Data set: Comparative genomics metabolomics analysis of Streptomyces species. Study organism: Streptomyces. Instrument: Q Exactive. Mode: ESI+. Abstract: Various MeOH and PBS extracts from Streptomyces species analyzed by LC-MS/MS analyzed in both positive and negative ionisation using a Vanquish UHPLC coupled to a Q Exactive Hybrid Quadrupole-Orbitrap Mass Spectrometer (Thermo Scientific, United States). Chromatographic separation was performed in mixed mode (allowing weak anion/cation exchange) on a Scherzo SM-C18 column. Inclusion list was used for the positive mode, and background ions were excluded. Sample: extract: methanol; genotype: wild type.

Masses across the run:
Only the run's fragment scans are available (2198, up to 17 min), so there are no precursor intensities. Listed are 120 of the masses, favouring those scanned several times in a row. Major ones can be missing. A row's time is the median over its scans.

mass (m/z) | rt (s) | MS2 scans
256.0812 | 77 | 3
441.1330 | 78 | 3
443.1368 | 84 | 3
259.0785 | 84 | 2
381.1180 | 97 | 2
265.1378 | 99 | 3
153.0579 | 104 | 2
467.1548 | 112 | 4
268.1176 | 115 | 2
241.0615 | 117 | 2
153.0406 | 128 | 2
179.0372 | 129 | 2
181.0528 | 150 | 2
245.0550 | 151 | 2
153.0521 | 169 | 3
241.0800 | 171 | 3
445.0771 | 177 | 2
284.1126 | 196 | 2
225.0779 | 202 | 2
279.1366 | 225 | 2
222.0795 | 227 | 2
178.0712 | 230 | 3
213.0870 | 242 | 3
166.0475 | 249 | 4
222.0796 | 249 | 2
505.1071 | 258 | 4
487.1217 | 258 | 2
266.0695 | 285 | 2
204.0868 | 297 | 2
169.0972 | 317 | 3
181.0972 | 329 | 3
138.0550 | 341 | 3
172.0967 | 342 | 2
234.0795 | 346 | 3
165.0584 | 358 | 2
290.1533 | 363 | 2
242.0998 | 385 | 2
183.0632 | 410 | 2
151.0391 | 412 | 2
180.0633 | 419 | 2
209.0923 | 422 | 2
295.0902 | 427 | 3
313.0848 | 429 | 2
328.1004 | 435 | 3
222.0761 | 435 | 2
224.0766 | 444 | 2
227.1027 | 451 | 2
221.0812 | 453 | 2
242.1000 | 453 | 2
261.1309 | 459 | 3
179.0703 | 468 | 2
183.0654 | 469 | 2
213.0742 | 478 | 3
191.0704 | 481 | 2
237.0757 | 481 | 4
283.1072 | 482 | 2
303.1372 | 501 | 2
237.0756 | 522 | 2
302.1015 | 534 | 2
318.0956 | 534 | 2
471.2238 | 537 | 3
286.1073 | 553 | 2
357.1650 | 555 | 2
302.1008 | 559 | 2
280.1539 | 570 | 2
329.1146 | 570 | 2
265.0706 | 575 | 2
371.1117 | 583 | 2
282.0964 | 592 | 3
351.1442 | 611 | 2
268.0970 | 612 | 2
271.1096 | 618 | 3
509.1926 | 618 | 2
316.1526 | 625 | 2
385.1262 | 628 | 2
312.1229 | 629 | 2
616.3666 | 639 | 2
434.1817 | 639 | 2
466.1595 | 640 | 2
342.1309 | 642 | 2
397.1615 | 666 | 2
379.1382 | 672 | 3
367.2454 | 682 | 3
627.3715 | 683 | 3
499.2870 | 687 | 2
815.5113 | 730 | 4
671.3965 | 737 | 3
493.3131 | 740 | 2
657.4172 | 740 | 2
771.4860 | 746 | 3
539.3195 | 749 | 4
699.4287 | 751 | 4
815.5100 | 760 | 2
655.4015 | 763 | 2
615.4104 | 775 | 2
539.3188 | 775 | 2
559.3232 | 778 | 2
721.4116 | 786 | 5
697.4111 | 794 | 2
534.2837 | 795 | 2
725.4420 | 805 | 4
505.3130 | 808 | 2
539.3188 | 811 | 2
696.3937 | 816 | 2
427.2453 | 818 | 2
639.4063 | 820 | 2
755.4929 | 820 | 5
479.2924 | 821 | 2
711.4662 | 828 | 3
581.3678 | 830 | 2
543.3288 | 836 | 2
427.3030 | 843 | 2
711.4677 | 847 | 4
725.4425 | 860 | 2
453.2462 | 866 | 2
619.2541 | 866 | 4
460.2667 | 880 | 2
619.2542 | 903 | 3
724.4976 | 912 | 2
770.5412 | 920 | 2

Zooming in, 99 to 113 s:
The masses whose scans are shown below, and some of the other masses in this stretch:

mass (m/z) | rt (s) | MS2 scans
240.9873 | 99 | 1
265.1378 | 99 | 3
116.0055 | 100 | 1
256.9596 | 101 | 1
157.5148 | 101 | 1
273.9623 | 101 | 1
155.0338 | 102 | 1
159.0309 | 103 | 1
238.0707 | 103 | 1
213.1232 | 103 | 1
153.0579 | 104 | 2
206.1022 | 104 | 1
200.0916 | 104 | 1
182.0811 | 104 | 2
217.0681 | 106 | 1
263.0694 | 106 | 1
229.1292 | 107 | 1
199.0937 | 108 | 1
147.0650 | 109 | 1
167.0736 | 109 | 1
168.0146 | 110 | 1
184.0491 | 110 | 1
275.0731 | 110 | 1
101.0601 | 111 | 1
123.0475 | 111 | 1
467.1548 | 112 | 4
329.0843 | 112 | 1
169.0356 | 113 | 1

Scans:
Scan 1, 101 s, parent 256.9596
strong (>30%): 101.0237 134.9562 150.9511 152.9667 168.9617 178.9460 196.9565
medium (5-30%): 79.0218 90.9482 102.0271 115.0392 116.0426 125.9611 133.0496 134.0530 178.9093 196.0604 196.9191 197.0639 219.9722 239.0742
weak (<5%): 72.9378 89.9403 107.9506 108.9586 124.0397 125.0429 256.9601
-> Likely inorganic or metal-containing ion. Estimated probability 0.80.

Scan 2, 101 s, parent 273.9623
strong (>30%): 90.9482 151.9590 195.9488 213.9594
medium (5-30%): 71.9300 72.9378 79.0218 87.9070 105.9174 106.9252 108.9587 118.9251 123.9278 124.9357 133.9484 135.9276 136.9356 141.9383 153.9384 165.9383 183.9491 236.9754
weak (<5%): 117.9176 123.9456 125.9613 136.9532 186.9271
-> Likely inorganic or metal-containing ion. Estimated probability 0.80.

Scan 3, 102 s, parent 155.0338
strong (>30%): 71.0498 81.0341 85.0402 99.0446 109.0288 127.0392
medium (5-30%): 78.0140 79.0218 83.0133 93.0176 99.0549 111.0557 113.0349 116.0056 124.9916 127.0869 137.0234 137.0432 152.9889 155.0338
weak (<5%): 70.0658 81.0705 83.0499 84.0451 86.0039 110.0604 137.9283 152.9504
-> Likely patulin, O=C1C=C2C(=CCOC2O)O1 or a close isomer (C7H6O4, [M+H]+). Estimated probability 0.73.
Annotated peaks: 71.0498 = C4H7O+ loss of C3O3; 81.0341 = C5H5O+ loss of C2H2O3; 83.0133 = C4H3O2+ loss of C3H4O2; 99.0446 = C5H7O2+ loss of C2O2; 109.0288 = C6H5O2+ loss of CH2O2; 127.0392 = C6H7O3+ loss of CO; 137.0234 = C7H5O3+ loss of H2O; 155.0338 = precursor
Candidates for C7H6O4 [M+H]+, with the chance of each: patulin, O=C1C=C2C(=CCOC2O)O1 0.48; neopatulin, O=C1C=C2COC(O)C=C2O1 0.06; not listed 0.46

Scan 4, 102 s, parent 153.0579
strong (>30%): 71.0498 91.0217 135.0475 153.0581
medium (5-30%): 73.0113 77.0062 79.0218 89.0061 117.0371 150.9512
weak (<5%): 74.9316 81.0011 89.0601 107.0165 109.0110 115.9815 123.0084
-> C5H13O3S+; most likely C5H12O3S as [M+H]+. No structure assigned. Estimated probability 0.92.
Annotated peaks: 71.0498 = C4H7O+; 73.0113 = C3H5S+; 77.0062 = C2H5OS+ loss of C3H8O2; 79.0218 = C2H7OS+ loss of C3H6O2; 89.0061 = C3H5OS+; 91.0217 = C3H7OS+ loss of C2H6O2; 117.0371 = C5H9OS+ loss of 2 H2O; 135.0475 = C5H11O2S+ loss of H2O; 153.0581 = precursor
Candidates for C5H12O3S [M+H]+, with the chance of each: 1-methylsulfinylbutane-2,3-diol, CC(O)C(O)CS(C)=O 0.15; not listed 0.85

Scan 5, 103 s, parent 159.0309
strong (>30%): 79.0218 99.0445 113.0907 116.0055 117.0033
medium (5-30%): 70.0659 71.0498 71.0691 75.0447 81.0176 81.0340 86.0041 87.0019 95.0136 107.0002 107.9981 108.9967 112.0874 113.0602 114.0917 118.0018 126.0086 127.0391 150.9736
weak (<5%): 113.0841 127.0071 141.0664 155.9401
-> Fragments with one fitting formula: 127.0391 C6H7O3+, 99.0445 C5H7O2+, 81.0340 C5H5O+, 71.0498 C4H7O+, 70.0659 C4H8N+.

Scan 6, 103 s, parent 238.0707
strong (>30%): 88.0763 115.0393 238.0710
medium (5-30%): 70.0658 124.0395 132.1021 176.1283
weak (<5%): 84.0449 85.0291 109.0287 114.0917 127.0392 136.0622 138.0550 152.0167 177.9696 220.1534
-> C11H12NO5+; most likely C11H11NO5 as [M+H]+. No structure assigned. A better scan would help confirm this. Estimated probability 0.81.
Annotated peaks: 70.0658 = C4H8N+; 115.0393 = C5H7O3+; 124.0395 = C6H6NO2+; 238.0710 = precursor

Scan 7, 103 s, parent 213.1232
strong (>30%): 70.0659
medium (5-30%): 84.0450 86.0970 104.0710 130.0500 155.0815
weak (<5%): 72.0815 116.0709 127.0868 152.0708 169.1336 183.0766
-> Tentatively Pro-Pro, O=C(O)C1CCCN1C(=O)C1CCCN1 or a related isomer (C10H16N2O3, [M+H]+). Estimated probability 0.63. Class: Carboxylic acids and derivatives.
Annotated peaks: 70.0659 = C4H8N+; 72.0815 = C4H10N+; 84.0450 = C4H6NO+; 86.0970 = C5H12N+; 104.0710 = C4H10NO2+; 130.0500 = C5H8NO3+ loss of C5H9N; 155.0815 = C7H11N2O2+ loss of C3H6O

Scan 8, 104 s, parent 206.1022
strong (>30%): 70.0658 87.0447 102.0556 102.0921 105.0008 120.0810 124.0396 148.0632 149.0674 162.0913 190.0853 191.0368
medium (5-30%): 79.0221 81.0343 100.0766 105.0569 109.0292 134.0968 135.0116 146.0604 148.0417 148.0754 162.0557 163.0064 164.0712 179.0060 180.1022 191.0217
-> Ion formula C8H16NO5+; adduct and structure open. A better scan would help confirm this.

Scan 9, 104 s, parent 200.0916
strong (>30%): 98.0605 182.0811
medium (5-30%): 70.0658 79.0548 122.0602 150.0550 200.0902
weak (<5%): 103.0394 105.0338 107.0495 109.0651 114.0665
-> Ion formula C9H14NO4+; adduct and structure open. Estimated probability 0.99.
Annotated peaks: 70.0658 = C4H8N+; 79.0548 = C6H7+; 98.0605 = C5H8NO+; 122.0602 = C7H8NO+ loss of C2H6O3; 150.0550 = C8H8NO2+; 182.0811 = C9H12NO3+ loss of H2O; 200.0902 = precursor

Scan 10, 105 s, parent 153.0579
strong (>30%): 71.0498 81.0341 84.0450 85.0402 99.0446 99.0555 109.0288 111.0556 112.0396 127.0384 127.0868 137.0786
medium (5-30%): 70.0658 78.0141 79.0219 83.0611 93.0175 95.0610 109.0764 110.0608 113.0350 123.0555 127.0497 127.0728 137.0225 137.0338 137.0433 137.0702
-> No annotation.

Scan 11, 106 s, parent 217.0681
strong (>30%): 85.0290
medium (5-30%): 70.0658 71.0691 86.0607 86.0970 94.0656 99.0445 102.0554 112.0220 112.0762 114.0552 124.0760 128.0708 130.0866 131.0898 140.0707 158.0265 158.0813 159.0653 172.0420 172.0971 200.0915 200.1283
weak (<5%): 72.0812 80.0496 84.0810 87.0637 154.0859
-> Fragments with one fitting formula: 140.0707 C7H10NO2+, 124.0760 C7H10NO+, 114.0552 C5H8NO2+, 112.0762 C6H10NO+.

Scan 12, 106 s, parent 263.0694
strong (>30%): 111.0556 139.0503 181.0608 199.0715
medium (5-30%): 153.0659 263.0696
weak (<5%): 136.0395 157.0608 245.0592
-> Tentative composition C9H15N2O5S+. Estimated probability 0.89.
Annotated peaks: 111.0556 = C5H7N2O+; 136.0395 = C7H6NO2+; 139.0503 = C6H7N2O2+; 153.0659 = C7H9N2O2+; 157.0608 = C6H9N2O3+; 181.0608 = C8H9N2O3+; 199.0715 = C8H11N2O4+ loss of CH4OS; 263.0696 = precursor

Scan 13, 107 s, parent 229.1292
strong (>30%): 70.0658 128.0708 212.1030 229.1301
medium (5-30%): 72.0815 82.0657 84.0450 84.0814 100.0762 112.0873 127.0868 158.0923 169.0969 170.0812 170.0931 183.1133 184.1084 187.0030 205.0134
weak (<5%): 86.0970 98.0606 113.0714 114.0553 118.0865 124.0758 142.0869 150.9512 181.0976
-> C9H17N4O3+; most likely C9H16N4O3 as [M+H]+. No structure assigned. Estimated probability 0.76.
Annotated peaks: 70.0658 = C4H8N+; 72.0815 = C4H10N+; 82.0657 = C5H8N+; 84.0450 = C4H6NO+; 84.0814 = C5H10N+; 86.0970 = C5H12N+; 98.0606 = C5H8NO+; 100.0762 = C5H10NO+; 112.0873 = C5H10N3+; 113.0714 = C5H9N2O+; 114.0553 = C5H8NO2+; 118.0865 = C5H12NO2+; 124.0758 = C7H10NO+; 127.0868 = C6H11N2O+; 128.0708 = C6H10NO2+; 142.0869 = C7H12NO2+ loss of C2H5N3O; 158.0923 = C6H12N3O2+ loss of C3H5NO; 169.0969 = C8H13N2O2+ loss of CH4N2O; 170.0812 = C8H12NO3+ loss of CH5N3; 170.0931 = C7H12N3O2+ loss of C2H5NO; 184.1084 = C8H14N3O2+ loss of CH3NO; 212.1030 = C9H14N3O3+ loss of NH3; 229.1301 = precursor

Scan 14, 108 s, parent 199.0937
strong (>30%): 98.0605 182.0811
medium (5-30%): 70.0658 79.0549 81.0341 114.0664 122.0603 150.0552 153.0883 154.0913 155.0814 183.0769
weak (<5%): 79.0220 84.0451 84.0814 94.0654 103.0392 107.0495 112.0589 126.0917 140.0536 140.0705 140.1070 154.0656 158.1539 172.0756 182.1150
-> Tentative composition C6H11N6O2+. A better scan would help confirm this. Some main peaks are unassigned, so the spectrum may be mixed.

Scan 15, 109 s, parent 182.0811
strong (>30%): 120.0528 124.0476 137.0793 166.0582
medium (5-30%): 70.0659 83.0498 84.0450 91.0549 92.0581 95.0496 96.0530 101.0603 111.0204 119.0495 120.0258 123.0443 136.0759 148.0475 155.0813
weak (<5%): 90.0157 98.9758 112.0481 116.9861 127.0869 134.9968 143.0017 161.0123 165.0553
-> Ion formula C9H12NO3+; adduct and structure open. Some main peaks are unassigned, so the spectrum may be mixed.

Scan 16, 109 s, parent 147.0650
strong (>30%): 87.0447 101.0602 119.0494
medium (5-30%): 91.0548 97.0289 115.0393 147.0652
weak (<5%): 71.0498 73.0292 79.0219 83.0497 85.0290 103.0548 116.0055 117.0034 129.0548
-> C6H11O4+; most likely C6H10O4 as [M+H]+. No structure assigned. Estimated probability 0.94.
Annotated peaks: 85.0290 = C4H5O2+ loss of C2H6O2; 87.0447 = C4H7O2+ loss of C2H4O2; 97.0289 = C5H5O2+; 101.0602 = C5H9O2+ loss of CH2O2; 115.0393 = C5H7O3+ loss of CH4O; 147.0652 = precursor

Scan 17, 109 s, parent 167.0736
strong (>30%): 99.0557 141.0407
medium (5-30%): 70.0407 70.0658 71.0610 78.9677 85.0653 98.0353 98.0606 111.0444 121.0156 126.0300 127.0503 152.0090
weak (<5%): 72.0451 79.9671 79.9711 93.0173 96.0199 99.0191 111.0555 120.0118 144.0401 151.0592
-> Unknown.

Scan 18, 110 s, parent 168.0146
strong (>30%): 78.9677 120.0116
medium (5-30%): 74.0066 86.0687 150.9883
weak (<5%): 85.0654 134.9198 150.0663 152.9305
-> [M+H]+ of C4H9NO2S2, probably S-Methylthiocysteine, CSSCC(N)C(=O)O. Estimated probability 0.73.
Annotated peaks: 74.0066 = C2H4NS+ loss of C2H6O2S; 78.9677 = CH3S2+ loss of C3H7NO2; 120.0116 = C3H6NO2S+ loss of CH4S; 150.9883 = C4H7O2S2+ loss of NH3
Candidates for C4H9NO2S2 [M+H]+, with the chance of each: S-Methylthiocysteine, CSSCC(N)C(=O)O 0.73; not listed 0.27

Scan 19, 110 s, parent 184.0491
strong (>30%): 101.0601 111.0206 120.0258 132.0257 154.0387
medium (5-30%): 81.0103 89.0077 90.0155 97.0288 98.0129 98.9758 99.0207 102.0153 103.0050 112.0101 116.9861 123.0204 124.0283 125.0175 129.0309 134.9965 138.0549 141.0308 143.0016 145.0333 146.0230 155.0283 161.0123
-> Precursor loses CH2O to 154.0387, C2H4O2 to 124.0283. Fragments with one fitting formula: 138.0549 C7H8NO2+.

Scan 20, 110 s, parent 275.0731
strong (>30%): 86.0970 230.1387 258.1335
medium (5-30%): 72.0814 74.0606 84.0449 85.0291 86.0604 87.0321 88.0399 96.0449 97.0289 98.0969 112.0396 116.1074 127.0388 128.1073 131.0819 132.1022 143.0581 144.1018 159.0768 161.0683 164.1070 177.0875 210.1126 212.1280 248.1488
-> Fragments with one fitting formula: 97.0289 C5H5O2+, 85.0291 C4H5O2+, 74.0606 C3H8NO+, 72.0814 C4H10N+.

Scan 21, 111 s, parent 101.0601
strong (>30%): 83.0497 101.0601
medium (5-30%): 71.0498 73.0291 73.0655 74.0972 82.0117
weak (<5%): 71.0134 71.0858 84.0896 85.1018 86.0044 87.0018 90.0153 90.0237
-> Tentative composition C5H9O2+. Estimated probability 0.80.
Annotated peaks: 71.0134 = C3H3O2+ loss of C2H6; 71.0498 = C4H7O+ loss of CH2O; 73.0291 = C3H5O2+ loss of C2H4; 73.0655 = C4H9O+ loss of CO; 83.0497 = C5H7O+ loss of H2O; 101.0601 = precursor

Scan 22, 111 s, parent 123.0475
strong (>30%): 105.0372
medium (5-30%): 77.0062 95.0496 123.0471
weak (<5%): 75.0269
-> [M+H]+ of C4H10O2S; best candidate, uncertain: Thiodiglycol, OCCSCCO. Estimated probability 0.51.
Annotated peaks: 77.0062 = C2H5OS+ loss of C2H6O; 105.0372 = C4H9OS+ loss of H2O; 123.0471 = precursor
Candidates for C4H10O2S [M+H]+, with the chance of each: Thiodiglycol, OCCSCCO 0.51; not listed 0.49

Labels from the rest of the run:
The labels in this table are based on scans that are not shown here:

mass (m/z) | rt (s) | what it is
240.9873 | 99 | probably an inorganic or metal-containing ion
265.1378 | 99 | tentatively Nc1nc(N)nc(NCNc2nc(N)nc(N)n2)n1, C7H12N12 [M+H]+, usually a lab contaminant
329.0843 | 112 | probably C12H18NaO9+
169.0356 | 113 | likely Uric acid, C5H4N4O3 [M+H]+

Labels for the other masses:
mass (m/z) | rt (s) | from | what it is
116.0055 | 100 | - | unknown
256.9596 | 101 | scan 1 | probably an inorganic or metal-containing ion
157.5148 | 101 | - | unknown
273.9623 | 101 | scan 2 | probably an inorganic or metal-containing ion
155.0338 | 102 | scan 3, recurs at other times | likely patulin or an isomer, C7H6O4 [M+H]+ (perhaps background, or a peak's tail)
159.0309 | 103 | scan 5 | unknown
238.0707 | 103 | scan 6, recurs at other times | probably C11H11NO5 [M+H]+ (perhaps background, or a peak's tail)
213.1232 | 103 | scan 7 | tentatively Pro-Pro or an isomer, C10H16N2O3 [M+H]+
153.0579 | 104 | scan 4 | probably C5H12O3S [M+H]+
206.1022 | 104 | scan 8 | probably C8H16NO5+
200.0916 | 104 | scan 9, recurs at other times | C9H14NO4+ (perhaps background, or a peak's tail)
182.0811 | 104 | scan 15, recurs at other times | probably C9H12NO3+ (the spectrum may be mixed) (perhaps background, or a peak's tail)
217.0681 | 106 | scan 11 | unknown
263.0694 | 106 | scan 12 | tentatively C9H15N2O5S+
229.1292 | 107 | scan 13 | probably C9H16N4O3 [M+H]+
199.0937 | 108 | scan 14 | tentatively C6H11N6O2+ (the spectrum may be mixed)
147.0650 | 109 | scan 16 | probably C6H10O4 [M+H]+
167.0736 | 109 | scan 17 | unknown
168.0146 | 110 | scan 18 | likely S-Methylthiocysteine, C4H9NO2S2 [M+H]+
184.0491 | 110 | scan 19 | unknown
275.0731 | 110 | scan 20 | unknown
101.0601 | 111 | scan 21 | tentatively C5H9O2+
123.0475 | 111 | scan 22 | tentatively Thiodiglycol, C4H10O2S [M+H]+, usually a lab contaminant
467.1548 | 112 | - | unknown